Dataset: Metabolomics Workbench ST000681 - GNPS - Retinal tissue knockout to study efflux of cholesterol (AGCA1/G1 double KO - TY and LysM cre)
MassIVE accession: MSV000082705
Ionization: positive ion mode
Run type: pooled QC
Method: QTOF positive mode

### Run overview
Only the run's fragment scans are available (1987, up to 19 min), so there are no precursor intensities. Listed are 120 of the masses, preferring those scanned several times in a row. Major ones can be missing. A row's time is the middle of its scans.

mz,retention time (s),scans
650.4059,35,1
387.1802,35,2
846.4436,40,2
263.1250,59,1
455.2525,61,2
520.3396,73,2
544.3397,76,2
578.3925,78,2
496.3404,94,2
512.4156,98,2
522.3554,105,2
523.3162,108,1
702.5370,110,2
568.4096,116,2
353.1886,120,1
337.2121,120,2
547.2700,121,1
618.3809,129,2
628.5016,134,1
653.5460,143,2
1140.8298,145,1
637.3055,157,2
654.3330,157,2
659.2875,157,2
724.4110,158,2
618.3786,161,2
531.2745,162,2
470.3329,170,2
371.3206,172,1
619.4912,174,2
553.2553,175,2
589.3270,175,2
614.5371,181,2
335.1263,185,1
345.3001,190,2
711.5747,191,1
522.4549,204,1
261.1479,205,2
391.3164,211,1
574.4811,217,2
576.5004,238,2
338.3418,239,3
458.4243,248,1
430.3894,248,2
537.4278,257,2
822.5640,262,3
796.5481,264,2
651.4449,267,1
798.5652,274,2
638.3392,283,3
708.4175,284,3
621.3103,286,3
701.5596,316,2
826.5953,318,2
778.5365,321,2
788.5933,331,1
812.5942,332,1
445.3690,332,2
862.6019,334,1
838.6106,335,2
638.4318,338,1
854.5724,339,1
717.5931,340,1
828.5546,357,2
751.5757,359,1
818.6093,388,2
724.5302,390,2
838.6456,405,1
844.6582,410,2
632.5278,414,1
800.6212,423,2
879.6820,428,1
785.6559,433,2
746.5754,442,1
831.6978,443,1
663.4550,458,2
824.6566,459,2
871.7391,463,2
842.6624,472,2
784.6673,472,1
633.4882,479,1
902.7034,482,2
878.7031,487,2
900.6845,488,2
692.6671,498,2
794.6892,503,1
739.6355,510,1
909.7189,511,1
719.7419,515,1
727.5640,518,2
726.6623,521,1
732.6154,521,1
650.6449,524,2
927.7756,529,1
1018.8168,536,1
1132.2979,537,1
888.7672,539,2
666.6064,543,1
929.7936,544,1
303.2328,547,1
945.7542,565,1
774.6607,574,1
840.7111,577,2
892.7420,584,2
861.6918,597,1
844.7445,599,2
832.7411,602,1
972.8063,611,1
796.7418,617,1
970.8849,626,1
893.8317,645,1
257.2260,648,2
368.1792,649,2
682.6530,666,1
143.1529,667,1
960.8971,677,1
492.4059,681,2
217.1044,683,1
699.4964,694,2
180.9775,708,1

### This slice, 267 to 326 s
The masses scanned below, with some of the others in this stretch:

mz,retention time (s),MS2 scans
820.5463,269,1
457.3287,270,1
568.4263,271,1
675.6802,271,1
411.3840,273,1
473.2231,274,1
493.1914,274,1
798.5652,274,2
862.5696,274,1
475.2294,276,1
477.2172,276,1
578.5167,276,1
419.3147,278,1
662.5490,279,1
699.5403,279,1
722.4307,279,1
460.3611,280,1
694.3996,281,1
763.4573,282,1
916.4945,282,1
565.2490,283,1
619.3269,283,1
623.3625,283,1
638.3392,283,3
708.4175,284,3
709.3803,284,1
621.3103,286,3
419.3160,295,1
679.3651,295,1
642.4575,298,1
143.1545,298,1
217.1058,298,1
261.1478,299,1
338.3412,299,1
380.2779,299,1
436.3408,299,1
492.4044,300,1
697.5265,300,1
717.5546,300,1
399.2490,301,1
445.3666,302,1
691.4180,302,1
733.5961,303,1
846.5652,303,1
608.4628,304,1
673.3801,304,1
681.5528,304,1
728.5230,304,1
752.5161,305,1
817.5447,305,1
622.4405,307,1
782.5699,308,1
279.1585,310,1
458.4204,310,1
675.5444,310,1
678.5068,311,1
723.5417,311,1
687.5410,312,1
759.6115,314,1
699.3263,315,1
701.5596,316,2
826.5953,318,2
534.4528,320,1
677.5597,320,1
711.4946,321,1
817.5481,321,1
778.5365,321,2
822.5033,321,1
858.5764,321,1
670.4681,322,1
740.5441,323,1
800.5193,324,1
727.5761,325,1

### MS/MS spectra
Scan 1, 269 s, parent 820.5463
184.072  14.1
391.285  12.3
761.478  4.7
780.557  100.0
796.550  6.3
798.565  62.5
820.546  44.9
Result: Likely the lipid PC 36:4;O (C44H80NO9P, [M+Na]+). Another ion of the same compound would help confirm this. Confidence 0.78.
Fragment ions: m/z 391.285 C24H39O4+; m/z 780.557 C44H79NO8P+; m/z 820.546 precursor

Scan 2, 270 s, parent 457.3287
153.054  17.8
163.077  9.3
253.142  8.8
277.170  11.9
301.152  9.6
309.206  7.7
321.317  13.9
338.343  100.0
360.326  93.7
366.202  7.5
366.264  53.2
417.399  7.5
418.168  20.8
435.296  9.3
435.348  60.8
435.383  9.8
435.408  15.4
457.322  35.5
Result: Losses from the precursor: C3H9NO2 to 366.264.

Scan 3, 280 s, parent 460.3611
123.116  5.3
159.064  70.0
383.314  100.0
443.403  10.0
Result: Tentative composition C25H50NO6+.
Fragment ions: m/z 123.116 C9H15+; m/z 159.064 C7H11O4+; m/z 383.314 C23H43O4+

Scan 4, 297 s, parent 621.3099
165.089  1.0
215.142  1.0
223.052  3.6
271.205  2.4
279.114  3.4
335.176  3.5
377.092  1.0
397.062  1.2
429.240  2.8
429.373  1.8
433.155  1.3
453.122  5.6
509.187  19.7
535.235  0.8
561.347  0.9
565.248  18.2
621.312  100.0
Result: Ion C33H51O7P2+, likely [M+H]+ of C33H50O7P2; structure open. Confidence 0.91. Class: Benzene and substituted derivatives.
Fragment ions: m/z 215.142 C15H19O+; m/z 271.205 C19H27O+; m/z 377.092 C15H23O7P2+; m/z 397.062 C17H19O7P2+; m/z 429.373 C29H49O2+; m/z 433.155 C19H31O7P2+; m/z 453.122 C21H27O7P2+; m/z 509.187 C25H35O7P2+; m/z 535.235 C28H41O6P2+; m/z 565.248 C29H43O7P2+; m/z 621.312 precursor

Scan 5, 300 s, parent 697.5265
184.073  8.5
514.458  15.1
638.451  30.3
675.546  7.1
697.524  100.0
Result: [M+Na]+ of SM 32:1;O2, C37H75N2O6P. Confidence 0.95.
Fragment ions: m/z 638.451 C34H66NNaO6P+; m/z 697.524 precursor

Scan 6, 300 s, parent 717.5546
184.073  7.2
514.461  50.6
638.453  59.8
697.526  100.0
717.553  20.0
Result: Tentative composition C39H78N2O7P+. This scan alone may not settle the call.

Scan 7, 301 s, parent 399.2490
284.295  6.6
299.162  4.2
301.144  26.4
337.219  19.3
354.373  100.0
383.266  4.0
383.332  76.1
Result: Tentative composition C18H40O7P+. This scan alone may not settle the call. Some main peaks are unassigned, so the spectrum may be mixed.

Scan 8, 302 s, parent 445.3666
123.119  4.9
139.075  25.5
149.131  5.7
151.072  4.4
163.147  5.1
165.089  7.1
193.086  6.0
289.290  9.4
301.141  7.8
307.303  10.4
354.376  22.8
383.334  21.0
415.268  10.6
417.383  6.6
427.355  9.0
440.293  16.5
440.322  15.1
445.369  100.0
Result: Ion formula C29H49O3+; adduct and structure open. This scan alone may not settle the call.

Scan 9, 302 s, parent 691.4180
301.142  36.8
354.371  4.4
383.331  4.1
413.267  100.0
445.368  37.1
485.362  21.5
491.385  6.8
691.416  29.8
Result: Tentative composition C40H60NaO8+. This scan alone may not settle the call. Confidence 0.70.
Fragment ions: m/z 383.331 C27H43O+; m/z 691.416 precursor

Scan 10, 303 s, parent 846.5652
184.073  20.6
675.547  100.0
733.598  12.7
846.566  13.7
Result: Tentative composition C48H81NO9P+. Confidence 0.64.
Fragment ions: m/z 184.073 C5H15NO4P+; m/z 675.547 C42H76O4P+; m/z 846.566 precursor

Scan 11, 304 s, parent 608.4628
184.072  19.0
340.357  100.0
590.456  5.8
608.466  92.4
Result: Tentatively the lipid LPC 24:0 (C32H66NO7P, [M+H]+). This scan alone may not settle the call. Confidence 0.51.
Fragment ions: m/z 184.072 C5H15NO4P+; m/z 340.357 C22H46NO+; m/z 590.456 C32H65NO6P+; m/z 608.466 precursor

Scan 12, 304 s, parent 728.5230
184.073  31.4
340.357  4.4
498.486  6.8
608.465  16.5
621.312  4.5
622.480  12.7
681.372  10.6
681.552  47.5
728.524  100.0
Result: phosphatidylcholine; PC 32:3; C40H74NO8P; [M+H]+.
Fragment ions: m/z 184.073 C5H15NO4P+; m/z 340.357 C22H46NO+; m/z 498.486 C31H64NO3+; m/z 728.524 precursor

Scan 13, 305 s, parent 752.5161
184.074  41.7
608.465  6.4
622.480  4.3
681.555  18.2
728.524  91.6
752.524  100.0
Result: Formula candidates: C40H76NNaO8P+, score 0.18.

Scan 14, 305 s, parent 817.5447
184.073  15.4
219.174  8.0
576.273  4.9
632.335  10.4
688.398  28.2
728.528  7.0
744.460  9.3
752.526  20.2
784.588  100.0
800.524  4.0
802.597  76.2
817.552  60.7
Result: Tentative composition C48H73N4O7+. This scan alone may not settle the call. Some main peaks are unassigned, so the spectrum may be mixed.

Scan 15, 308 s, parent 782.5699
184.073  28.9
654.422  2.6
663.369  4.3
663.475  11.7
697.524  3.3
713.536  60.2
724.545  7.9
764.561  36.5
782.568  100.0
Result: Tentative composition C44H81NO8P+. Confidence 0.80. Class: Glycerophospholipids.
Fragment ions: m/z 184.073 C5H15NO4P+; m/z 663.475 C39H68O6P+; m/z 764.561 C44H79NO7P+; m/z 782.568 precursor

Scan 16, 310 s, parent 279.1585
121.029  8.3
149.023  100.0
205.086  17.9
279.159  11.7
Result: Tentatively Dibutyl phthalate, CCCCOC(=O)c1ccccc1C(=O)OCCCC or a related isomer (C16H22O4, [M+H]+). Confidence 0.58. Class: Benzene and substituted derivatives.
Fragment ions: m/z 121.029 C7H5O2+; m/z 149.023 C8H5O3+; m/z 205.086 C12H13O3+; m/z 279.159 precursor

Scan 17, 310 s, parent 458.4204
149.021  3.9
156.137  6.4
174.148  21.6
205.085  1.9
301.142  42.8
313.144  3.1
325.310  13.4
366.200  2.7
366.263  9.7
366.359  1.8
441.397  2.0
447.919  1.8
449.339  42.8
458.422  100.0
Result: Tentative composition C27H56NO4+. This scan alone may not settle the call.

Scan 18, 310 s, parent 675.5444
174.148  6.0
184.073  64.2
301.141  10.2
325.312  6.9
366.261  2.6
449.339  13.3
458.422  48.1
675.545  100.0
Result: Fragments are those of a sphingomyelin. Mass fits SM 32:1;O2, C37H75N2O6P, as [M+H]+.
Fragment ions: m/z 174.148 C9H20NO2+; m/z 184.073 C5H15NO4P+; m/z 325.312 C21H41O2+; m/z 449.339 C24H50O5P+; m/z 675.545 precursor

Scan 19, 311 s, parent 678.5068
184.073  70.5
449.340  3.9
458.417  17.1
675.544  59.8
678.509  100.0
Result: PC 28:0, C36H72NO8P, [M+H]+; phosphatidylcholine by its class-specific fragments.
Fragment ions: m/z 184.073 C5H15NO4P+; m/z 449.340 C24H50O5P+; m/z 458.417 C27H56NO4+; m/z 678.509 precursor

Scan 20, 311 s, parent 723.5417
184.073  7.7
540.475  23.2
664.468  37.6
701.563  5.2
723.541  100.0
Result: Ion C39H77N2NaO6P+, likely [M+Na]+ of C39H77N2O6P; structure open. Confidence 0.83. Class: Sphingolipids.
Fragment ions: m/z 664.468 C36H68NNaO6P+; m/z 723.541 precursor

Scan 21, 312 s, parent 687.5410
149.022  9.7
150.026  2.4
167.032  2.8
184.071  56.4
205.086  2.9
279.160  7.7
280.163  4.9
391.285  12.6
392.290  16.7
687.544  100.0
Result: Tentative composition C38H76N2O6P+.

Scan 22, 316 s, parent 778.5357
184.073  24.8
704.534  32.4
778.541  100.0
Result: Tentatively the lipid PC 36:6 (C44H76NO8P, [M+H]+). Confidence 0.64.
Fragment ions: m/z 184.073 C5H15NO4P+; m/z 704.534 C42H75NO5P+; m/z 778.541 precursor

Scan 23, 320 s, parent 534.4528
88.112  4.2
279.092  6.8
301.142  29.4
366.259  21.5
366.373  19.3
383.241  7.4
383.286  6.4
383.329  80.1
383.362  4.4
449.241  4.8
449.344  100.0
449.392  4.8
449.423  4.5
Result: Tentative composition C33H60NO4+. This scan alone may not settle the call. Some main peaks are unassigned, so the spectrum may be mixed.

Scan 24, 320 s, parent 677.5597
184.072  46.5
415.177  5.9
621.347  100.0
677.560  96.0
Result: Tentative composition C37H78N2O6P+.

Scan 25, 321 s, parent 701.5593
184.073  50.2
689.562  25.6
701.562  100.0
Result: Comes out with scan 20, and the two masses fit one molecule, C39H77N2O6P, as [M+Na]+ there and [M+H]+ here. Level 3: SM 34:2;O2 | C39H77N2O6P | [M+H]+.
Fragment ions: m/z 184.073 C5H15NO4P+; m/z 701.562 precursor

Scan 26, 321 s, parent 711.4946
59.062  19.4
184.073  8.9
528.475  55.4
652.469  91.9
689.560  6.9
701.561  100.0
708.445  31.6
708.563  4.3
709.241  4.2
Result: Tentative composition C42H67N2O7+. Another ion of the same compound would help confirm this.

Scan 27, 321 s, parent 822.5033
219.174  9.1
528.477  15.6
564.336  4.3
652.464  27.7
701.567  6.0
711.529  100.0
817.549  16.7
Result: Elutes with scan 22, and together they fit one molecule, C44H76NO8P, as [M+H]+ there and [M+2Na-H]+ here. Without that clue: Tentative composition C48H69N3NaO7+. Another ion of the same compound would help confirm this. Confidence 0.68.
Fragment ions: m/z 219.174 C15H23O+; m/z 564.336 C31H47N3NaO5+

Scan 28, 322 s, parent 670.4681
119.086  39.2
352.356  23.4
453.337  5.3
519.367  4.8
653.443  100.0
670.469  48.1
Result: Tentative composition C40H64NO7+. Confidence 0.87.
Fragment ions: m/z 119.086 C9H11+; m/z 352.356 C23H46NO+; m/z 453.337 C30H45O3+; m/z 519.367 C31H51O6+; m/z 653.443 C40H61O7+; m/z 670.469 precursor

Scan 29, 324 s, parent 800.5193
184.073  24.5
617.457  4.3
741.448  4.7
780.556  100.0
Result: Elutes with scan 22, and the two masses fit one molecule, C44H76NO8P, as [M+H]+ there and [M+Na]+ here. That would make the ion C44H76NNaO8P+.

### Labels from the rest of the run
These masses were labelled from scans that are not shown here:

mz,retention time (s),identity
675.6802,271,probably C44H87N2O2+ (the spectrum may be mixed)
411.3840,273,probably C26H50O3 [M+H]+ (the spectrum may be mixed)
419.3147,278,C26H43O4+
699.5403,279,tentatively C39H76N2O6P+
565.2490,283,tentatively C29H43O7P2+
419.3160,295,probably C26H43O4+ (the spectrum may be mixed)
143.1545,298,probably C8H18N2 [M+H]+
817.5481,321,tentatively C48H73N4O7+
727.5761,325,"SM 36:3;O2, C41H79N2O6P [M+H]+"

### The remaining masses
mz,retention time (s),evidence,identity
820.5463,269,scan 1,"likely PC 36:4;O, C44H80NO9P [M+Na]+"
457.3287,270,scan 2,unassigned
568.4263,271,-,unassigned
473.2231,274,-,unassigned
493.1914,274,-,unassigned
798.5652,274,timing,probably [M+H]+ of the molecule that gives 820.5463 (likely PC 36:4;O)
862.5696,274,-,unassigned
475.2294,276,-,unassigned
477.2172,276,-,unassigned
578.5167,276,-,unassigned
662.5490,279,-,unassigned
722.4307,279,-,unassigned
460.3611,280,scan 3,tentatively C25H50NO6+
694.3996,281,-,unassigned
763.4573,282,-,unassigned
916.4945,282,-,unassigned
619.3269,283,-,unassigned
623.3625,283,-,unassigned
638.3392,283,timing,probably [M+NH4]+ of the molecule that gives 621.3103 (C33H50O7P2)
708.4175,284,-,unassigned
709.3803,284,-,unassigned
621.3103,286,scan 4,probably C33H50O7P2 [M+H]+
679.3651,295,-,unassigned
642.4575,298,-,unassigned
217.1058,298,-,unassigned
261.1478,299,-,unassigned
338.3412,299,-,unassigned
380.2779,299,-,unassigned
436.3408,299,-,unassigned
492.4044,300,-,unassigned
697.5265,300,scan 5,"SM 32:1;O2, C37H75N2O6P [M+Na]+"
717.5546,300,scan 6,tentatively C39H78N2O7P+
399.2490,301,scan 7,tentatively C18H40O7P+ (the spectrum may be mixed)
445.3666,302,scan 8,probably C29H49O3+
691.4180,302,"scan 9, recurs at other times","tentatively C40H60NaO8+ (perhaps background, or a peak's tail)"
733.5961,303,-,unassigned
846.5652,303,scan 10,tentatively C48H81NO9P+
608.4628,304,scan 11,"tentatively LPC 24:0, C32H66NO7P [M+H]+"
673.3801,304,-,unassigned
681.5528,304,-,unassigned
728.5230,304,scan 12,"PC 32:3, C40H74NO8P [M+H]+"
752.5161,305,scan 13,unassigned
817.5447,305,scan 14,tentatively C48H73N4O7+ (the spectrum may be mixed)
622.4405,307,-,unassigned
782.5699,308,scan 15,tentatively C44H81NO8P+
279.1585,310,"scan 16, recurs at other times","tentatively Dibutyl phthalate or an isomer, C16H22O4 [M+H]+, usually a lab contaminant (perhaps background, or a peak's tail)"
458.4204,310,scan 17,tentatively C27H56NO4+
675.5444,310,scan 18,"SM 32:1;O2, C37H75N2O6P [M+H]+"
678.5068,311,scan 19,"PC 28:0, C36H72NO8P [M+H]+"
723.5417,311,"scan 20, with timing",probably [M+Na]+ of the molecule that gives 701.5596 (SM 34:2;O2)
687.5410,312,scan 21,tentatively C38H76N2O6P+
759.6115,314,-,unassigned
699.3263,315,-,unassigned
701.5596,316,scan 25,"SM 34:2;O2, C39H77N2O6P [M+H]+"
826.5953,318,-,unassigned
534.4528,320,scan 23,tentatively C33H60NO4+ (the spectrum may be mixed)
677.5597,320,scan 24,tentatively C37H78N2O6P+
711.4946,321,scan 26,tentatively C42H67N2O7+
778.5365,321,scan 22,"tentatively PC 36:6, C44H76NO8P [M+H]+"
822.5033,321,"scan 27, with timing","tentatively C48H69N3NaO7+, though it may just be [M+2Na-H]+ of the molecule that gives 778.5365 (tentatively PC 36:6)"
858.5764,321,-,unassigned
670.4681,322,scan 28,tentatively C40H64NO7+
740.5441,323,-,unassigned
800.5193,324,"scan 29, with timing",probably [M+Na]+ of the molecule that gives 778.5365 (tentatively PC 36:6)

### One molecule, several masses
- At 269 s, 2 masses probably come from one molecule, likely PC 36:4;O (C44H80NO9P): 820.5463 [M+Na]+ and 798.5652 [M+H]+.
- At 286 s, 2 masses probably come from one molecule, C33H50O7P2: 621.3103 [M+H]+ and 638.3392 [M+NH4]+.
- At 316 s, 2 masses probably come from one molecule, SM 34:2;O2 (C39H77N2O6P): 701.5596 [M+H]+ and 723.5417 [M+Na]+.
- At 321 s, 2 masses probably come from one molecule, tentatively PC 36:6 (C44H76NO8P): 778.5365 [M+H]+ and 800.5193 [M+Na]+.